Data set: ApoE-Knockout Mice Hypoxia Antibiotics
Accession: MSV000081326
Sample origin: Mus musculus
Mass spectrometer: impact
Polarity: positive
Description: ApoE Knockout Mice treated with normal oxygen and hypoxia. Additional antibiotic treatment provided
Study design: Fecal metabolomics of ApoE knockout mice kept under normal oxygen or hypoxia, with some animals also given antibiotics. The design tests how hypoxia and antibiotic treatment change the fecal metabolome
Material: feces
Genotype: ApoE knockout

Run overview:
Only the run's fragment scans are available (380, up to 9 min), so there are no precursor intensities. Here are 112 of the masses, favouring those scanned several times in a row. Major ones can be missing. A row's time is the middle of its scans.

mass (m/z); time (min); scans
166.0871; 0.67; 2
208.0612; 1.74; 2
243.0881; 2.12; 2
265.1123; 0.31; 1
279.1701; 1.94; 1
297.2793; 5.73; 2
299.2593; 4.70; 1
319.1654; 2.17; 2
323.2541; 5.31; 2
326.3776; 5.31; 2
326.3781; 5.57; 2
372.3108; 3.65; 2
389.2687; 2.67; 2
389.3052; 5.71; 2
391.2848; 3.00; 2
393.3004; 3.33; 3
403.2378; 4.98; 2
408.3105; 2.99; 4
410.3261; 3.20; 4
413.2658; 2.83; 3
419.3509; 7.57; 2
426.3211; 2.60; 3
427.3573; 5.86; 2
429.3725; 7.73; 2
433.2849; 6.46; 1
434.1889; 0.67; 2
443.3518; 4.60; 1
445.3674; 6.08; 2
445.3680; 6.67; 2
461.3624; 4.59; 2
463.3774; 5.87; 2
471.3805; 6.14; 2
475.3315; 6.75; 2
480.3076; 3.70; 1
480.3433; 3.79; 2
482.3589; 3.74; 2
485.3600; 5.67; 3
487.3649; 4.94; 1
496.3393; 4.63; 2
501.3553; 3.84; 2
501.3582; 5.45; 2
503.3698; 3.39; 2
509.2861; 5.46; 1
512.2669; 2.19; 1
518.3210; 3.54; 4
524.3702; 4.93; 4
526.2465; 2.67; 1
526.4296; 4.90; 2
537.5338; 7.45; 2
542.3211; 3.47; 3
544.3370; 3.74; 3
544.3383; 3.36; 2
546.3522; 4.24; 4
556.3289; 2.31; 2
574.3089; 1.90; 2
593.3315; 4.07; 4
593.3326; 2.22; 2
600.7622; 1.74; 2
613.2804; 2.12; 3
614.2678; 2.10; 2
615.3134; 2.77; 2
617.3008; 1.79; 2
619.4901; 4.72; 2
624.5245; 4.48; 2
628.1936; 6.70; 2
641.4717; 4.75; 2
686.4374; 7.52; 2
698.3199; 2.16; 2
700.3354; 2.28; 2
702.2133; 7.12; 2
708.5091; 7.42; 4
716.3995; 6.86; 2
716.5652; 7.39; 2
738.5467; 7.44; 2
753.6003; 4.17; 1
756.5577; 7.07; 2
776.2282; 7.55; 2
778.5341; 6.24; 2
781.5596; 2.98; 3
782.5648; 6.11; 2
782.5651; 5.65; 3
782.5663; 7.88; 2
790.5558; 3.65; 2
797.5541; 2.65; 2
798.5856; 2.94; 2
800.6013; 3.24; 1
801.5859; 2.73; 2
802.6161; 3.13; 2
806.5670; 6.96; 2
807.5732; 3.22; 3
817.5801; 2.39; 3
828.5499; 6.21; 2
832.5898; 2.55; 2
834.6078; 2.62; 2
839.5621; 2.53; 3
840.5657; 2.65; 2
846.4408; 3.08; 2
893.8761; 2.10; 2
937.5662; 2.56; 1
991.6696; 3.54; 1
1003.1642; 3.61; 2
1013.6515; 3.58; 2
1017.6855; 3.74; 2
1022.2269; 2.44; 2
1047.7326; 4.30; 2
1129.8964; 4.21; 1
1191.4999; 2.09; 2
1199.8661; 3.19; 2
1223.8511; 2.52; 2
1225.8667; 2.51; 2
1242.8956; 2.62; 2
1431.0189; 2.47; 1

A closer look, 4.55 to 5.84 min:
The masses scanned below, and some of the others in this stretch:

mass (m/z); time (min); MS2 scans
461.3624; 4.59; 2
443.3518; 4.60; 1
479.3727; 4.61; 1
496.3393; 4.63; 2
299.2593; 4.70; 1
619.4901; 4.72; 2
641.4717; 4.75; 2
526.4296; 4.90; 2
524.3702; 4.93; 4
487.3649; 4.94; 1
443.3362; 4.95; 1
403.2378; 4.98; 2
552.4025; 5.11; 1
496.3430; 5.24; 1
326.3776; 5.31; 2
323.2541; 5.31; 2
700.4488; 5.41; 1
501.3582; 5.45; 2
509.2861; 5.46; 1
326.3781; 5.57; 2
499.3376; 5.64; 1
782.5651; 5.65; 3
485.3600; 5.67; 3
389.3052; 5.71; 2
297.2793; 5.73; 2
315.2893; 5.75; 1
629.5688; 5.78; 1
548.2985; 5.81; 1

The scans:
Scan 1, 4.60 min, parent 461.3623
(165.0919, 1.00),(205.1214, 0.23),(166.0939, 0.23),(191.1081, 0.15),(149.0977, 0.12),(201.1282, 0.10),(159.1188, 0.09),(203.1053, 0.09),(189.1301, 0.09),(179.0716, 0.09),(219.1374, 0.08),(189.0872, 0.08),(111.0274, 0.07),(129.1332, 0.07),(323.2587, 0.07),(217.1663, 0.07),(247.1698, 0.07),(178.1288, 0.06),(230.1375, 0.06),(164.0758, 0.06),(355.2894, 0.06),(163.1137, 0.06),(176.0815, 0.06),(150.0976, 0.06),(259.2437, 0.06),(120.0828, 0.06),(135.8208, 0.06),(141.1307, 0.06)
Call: Likely formula C29H48O4 ([M+H]+, ion C29H49O4+).
Chance of each structure:
- 13'-carboxy-alpha-tocopherol, Cc1c(C)c2c(c(C)c1O)CCC(C)(CCCC(C)CCCC(C)CCCC(C)C(=O)O)O2 as [M+H]+, p=40%
- Cc1c(C)c2c(c(C)c1O)CCC(C)(CCCC(C)CCCC(C)(O)CCC(O)C(C)(C)O)O2 as [M+H-H2O]+, p=4%
- none of these, p=56%
Peak assignments:
- 323.2587 = C20H35O3+ loss of C9H14O
- 259.2437 = C19H31+
- 247.1698 = C16H23O2+
- 219.1374 = C14H19O2+
- 205.1214 = C13H17O2+
- 201.1282 = C14H17O+
- 191.1081 = C12H15O2+
- 179.0716 = C10H11O3+
- 165.0919 = C10H13O2+

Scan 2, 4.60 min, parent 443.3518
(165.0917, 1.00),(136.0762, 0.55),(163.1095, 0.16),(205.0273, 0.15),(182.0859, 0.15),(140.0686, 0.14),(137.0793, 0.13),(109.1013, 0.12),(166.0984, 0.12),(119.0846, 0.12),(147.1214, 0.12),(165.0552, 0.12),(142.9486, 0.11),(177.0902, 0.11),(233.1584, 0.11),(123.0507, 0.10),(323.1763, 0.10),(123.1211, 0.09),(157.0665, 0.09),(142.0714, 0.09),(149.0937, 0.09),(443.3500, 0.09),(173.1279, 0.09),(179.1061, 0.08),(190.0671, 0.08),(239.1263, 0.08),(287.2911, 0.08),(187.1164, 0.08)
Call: Composition C29H47O3+; not identified further.

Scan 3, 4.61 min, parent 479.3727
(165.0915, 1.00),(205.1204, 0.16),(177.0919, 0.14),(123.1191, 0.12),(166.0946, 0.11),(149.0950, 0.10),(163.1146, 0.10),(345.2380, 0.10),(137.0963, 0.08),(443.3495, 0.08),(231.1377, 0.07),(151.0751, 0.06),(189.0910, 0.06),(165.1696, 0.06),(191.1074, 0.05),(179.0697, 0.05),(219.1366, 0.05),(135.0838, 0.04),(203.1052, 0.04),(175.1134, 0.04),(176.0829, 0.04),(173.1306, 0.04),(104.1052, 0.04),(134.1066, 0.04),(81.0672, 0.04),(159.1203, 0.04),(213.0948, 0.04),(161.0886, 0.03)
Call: Likely formula C29H50O5 ([M+H]+, ion C29H51O5+). This scan alone may not settle the call.
Chance of each structure for C29H50O5 [M+H]+:
- Cc1c(C)c2c(c(C)c1O)CCC(C)(CCCC(C)CCCC(C)(O)CCC(O)C(C)(C)O)O2, p=17%
- Cc1c(C)c2c(c(C)c1O)CCC(C)(CCCC(CO)CCCC(CO)CCCC(C)CO)O2, p=7%
- CCC(O)C(O)CCC(C)(O)CCCC(C)CCCC1(C)CCc2c(C)c(O)c(C)c(C)c2O1, p=5%
- none of these, p=71%
Peak assignments:
- 231.1377 = C15H19O2+
- 191.1074 = C12H15O2+
- 189.0910 = C12H13O2+
- 179.0697 = C10H11O3+
- 177.0919 = C11H13O2+
- 175.1134 = C12H15O+
- 165.0915 = C10H13O2+
- 151.0751 = C9H11O2+
- 137.0963 = C9H13O+

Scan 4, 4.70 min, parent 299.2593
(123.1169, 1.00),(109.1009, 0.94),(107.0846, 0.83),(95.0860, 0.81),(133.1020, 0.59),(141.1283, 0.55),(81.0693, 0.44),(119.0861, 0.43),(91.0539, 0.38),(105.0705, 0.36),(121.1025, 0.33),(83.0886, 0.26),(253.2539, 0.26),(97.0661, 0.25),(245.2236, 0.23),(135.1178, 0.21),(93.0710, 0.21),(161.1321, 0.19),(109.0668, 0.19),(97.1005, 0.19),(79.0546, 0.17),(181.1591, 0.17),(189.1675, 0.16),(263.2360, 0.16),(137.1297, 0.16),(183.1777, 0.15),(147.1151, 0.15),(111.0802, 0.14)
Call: [M+H]+ of C18H34O3; best candidate, uncertain: 10-Oxooctadecanoic acid, CCCCCCCCC(=O)CCCCCCCCC(=O)O.
Chance of each structure for C18H34O3 [M+H]+:
- 10-Oxooctadecanoic acid, CCCCCCCCC(=O)CCCCCCCCC(=O)O, p=62%
- none of these, p=38%
Peak assignments:
- 263.2360 = C18H31O+ loss of 2 H2O
- 253.2539 = C17H33O+ loss of CH2O2
- 181.1591 = C12H21O+ loss of C6H14O2
- 161.1321 = C12H17+
- 141.1283 = C9H17O+ loss of C9H18O2
- 135.1178 = C10H15+
- 133.1020 = C10H13+
- 123.1169 = C9H15+ loss of C9H20O3
- 121.1025 = C9H13+
- 119.0861 = C9H11+
- 111.0802 = C7H11O+ loss of C11H24O2
- 109.1009 = C8H13+ loss of C10H22O3
- 105.0705 = C8H9+
- 97.1005 = C7H13+
- 97.0661 = C6H9O+
- 95.0860 = C7H11+
- 93.0710 = C7H9+
- 91.0539 = C7H7+
- 81.0693 = C6H9+
- 79.0546 = C6H7+

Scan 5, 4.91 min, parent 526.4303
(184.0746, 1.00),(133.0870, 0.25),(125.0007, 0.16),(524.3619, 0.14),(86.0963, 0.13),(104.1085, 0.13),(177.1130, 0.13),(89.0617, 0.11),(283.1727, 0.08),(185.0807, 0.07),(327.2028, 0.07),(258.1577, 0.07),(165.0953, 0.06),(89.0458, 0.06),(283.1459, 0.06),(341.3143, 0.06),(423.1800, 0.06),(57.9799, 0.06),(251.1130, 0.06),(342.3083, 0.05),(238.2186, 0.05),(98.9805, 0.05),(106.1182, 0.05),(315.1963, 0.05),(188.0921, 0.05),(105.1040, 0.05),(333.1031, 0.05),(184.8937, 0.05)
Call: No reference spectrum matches. Formula: undetermined. Fragments with one fitting formula: 133.0870 C6H13O3+, 86.0963 C5H12N+.

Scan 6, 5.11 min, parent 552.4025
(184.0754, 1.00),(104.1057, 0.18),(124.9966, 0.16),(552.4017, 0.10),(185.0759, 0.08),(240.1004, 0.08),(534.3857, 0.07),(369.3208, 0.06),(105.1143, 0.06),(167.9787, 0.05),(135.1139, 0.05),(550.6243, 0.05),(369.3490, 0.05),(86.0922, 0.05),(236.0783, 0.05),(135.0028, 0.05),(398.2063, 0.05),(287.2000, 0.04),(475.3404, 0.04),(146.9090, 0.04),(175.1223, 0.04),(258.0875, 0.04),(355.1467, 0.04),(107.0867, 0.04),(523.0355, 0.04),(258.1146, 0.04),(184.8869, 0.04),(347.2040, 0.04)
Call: A weak lead: LPC 20:0, C28H58NO7P, [M+H]+. This scan alone may not settle the call.
Peak assignments:
- 552.4017 = precursor
- 287.2000 = C19H27O2+
- 240.1004 = C8H19NO5P+
- 184.0754 = C12H10NO+
- 107.0867 = C8H11+

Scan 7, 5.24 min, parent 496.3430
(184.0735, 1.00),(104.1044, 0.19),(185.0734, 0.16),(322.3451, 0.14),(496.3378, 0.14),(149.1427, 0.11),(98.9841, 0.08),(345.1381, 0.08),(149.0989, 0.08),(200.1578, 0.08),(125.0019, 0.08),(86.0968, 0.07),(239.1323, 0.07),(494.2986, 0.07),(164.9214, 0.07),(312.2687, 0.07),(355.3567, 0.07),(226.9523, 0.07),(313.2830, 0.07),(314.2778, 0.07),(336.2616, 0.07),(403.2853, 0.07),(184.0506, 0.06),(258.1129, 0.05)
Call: Composition C24H51NO7P+; not identified further. This scan alone may not settle the call.
Peak assignments:
- 496.3378 = precursor
- 355.3567 = C23H47O2+ loss of CH4NO5P
- 312.2687 = C22H34N+
- 184.0735 = C5H15NO4P+
- 98.9841 = H4O4P+
- 86.0968 = C5H12N+

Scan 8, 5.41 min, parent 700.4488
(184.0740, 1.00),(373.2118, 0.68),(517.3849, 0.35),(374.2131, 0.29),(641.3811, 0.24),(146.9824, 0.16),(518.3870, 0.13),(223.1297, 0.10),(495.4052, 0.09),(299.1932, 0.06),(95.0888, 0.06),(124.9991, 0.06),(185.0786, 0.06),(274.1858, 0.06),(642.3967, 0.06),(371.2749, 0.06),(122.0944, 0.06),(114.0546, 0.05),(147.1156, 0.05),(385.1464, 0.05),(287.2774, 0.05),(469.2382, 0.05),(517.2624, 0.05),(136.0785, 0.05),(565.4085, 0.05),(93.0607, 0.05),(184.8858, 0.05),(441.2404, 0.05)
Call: Composition C35H68NNaO9P+; not identified further. This scan alone may not settle the call.
Peak assignments:
- 641.3811 = C32H59NaO9P+ loss of C3H9N
- 441.2404 = C21H39NaO6P+
- 373.2118 = C17H35NaO5P+
- 371.2749 = C28H35+
- 223.1297 = C11H20NaO3+
- 146.9824 = C2H5NaO4P+
- 122.0944 = C6H13NNa+
- 114.0546 = C5H8NO2+

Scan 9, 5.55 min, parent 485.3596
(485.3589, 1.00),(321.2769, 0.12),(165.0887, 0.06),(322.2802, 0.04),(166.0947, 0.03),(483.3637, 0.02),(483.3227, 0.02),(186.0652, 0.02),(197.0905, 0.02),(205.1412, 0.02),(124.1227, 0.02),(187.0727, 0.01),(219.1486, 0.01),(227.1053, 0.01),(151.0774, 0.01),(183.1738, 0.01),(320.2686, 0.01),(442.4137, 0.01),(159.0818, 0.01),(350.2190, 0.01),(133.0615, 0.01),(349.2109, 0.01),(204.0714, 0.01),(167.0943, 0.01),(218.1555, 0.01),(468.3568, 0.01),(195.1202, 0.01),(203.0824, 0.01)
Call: Best ion formula, uncertain: C29H50NaO4+. This ion alone may not settle the call.
Peak assignments:
- 485.3589 = precursor
- 321.2769 = C19H38NaO2+ loss of C10H12O2
- 227.1053 = C13H16NaO2+
- 187.0727 = C10H12NaO2+
- 186.0652 = C10H11NaO2+•
- 183.1738 = C12H23O+
- 165.0887 = C8H14NaO2+
- 159.0818 = C11H11O+

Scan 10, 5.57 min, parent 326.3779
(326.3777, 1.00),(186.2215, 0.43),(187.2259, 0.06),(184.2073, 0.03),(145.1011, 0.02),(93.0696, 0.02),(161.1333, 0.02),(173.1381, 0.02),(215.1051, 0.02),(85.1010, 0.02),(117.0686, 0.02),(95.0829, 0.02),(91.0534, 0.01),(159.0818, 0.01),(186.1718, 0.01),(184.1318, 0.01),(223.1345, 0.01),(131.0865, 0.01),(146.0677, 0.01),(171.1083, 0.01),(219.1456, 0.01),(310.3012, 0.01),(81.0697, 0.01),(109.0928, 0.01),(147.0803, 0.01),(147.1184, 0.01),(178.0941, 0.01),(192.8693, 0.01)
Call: [M]+ of C22H48N; a weak lead is Didecyl-dimethylammonium, CCCCCCCCCC[N+](C)(C)CCCCCCCCCC or something close to it.
Peak assignments:
- 326.3777 = precursor
- 186.2215 = C12H28N+ loss of C10H20
- 184.2073 = C12H26N+ loss of C10H22

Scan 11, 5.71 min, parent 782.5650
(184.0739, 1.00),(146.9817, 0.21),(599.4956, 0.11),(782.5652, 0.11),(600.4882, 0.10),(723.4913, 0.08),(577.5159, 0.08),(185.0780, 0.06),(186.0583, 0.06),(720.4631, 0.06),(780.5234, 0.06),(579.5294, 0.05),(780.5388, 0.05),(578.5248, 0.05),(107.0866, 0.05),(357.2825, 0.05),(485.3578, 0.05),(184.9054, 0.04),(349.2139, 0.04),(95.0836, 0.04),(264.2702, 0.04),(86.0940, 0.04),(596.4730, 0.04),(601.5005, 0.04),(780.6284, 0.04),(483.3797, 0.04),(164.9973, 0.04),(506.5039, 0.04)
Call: Best ion formula, uncertain: C42H82NNaO8P+. Class: Glycerophospholipids.
Peak assignments:
- 782.5652 = precursor
- 723.4913 = C39H73NaO8P+ loss of C3H9N
- 264.2702 = C18H34N+
- 146.9817 = C2H5NaO4P+
- 107.0866 = C8H11+

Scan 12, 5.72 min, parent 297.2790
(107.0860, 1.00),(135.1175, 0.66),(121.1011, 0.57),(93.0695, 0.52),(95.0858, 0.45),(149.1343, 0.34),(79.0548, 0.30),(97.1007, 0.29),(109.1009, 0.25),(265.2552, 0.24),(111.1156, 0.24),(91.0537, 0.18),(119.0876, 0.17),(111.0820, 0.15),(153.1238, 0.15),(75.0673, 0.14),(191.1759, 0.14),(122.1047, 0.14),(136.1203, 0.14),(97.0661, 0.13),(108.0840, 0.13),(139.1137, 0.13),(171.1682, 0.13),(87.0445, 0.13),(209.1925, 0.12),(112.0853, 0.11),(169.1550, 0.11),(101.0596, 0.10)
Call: Probably FA 18:1 methyl ester, C19H36O2, as [M+H]+. This scan alone may not settle the call.
Peak assignments:
- 265.2552 = C18H33O+ loss of CH4O
- 135.1175 = C10H15+
- 121.1011 = C9H13+
- 109.1009 = C8H13+ loss of C11H24O2
- 107.0860 = C8H11+
- 101.0596 = C5H9O2+ loss of C14H28
- 97.1007 = C7H13+
- 97.0661 = C6H9O+
- 95.0858 = C7H11+
- 93.0695 = C7H9+
- 91.0537 = C7H7+
- 87.0445 = C4H7O2+
- 79.0548 = C6H7+

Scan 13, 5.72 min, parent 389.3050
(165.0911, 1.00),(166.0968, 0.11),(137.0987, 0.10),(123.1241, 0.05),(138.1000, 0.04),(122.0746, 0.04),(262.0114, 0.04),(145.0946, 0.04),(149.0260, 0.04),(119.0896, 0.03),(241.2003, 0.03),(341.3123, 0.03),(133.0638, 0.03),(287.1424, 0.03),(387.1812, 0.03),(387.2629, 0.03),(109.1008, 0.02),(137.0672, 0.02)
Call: Likely formula C25H40O3 ([M+H]+, ion C25H41O3+). This scan alone may not settle the call.
Chance of each structure for C25H40O3 [M+H]+:
- CC(=O)C(C)CCCC(C)CCCC1(C)CCc2c(C)c(O)c(C)c(C)c2O1, p=36%
- CCCCCCCCCCC1(C)CCc2c(C)c(OC(C)=O)c(C)c(C)c2O1, p=4%
- none of these, p=60%
Peak assignments:
- 165.0911 = C10H13O2+

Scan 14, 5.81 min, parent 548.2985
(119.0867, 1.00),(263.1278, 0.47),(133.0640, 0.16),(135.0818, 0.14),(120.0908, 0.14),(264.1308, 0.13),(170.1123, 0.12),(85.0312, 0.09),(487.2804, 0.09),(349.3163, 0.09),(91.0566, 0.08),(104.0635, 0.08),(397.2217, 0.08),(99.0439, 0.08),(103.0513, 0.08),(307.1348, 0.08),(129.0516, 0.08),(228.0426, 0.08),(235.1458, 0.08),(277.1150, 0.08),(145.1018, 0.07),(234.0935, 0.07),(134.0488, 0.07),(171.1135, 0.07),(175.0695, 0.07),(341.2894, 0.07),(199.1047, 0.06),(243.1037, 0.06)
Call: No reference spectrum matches. Formula: undetermined. Fragments with one fitting formula: 145.1018 C11H13+, 135.0818 C9H11O+, 119.0867 C9H11+.

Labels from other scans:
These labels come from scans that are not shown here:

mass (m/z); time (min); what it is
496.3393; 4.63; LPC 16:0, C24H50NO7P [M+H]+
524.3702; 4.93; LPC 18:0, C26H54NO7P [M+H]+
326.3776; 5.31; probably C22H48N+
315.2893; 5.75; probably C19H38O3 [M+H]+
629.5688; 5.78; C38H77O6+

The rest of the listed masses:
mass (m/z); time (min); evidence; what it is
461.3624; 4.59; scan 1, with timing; probably [M+H-H2O]+ of the molecule that gives 479.3727 (C29H50O5)
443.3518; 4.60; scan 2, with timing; probably [M+H-2H2O]+ of the molecule that gives 479.3727 (C29H50O5)
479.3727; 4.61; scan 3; probably C29H50O5 [M+H]+
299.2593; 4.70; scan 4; tentatively 10-Oxooctadecanoic acid, C18H34O3 [M+H]+
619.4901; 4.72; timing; probably [2M+Na]+ of the molecule that gives 299.2593 (tentatively 10-Oxooctadecanoic acid)
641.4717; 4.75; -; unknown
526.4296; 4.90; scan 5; unknown
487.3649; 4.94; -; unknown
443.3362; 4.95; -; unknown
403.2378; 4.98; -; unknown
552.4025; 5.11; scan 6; tentatively LPC 20:0, C28H58NO7P [M+H]+
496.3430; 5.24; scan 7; probably C24H51NO7P+
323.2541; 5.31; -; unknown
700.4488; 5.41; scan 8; probably C35H68NNaO9P+
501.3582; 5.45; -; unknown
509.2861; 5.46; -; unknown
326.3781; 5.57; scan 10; tentatively Didecyl-dimethylammonium or an isomer, C22H48N [M]+, usually a lab contaminant
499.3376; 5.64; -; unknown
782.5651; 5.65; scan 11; tentatively C42H82NNaO8P+
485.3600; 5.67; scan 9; tentatively C29H50NaO4+
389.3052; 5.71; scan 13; probably C25H40O3 [M+H]+
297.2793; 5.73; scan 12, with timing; likely FA 18:1 methyl ester, C19H36O2 [M+H]+, though it may just be [M+H-H2O]+ of the molecule that gives 315.2893 (C19H38O3)
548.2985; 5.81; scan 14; unknown

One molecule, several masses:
- At 4.61 min, 3 masses probably come from one molecule, C29H50O5: 479.3727 [M+H]+, 461.3624 [M+H-H2O]+ and 443.3518 [M+H-2H2O]+.
- At 4.70 min, 2 masses probably come from one molecule, tentatively 10-Oxooctadecanoic acid (C18H34O3): 299.2593 [M+H]+ and 619.4901 [2M+Na]+.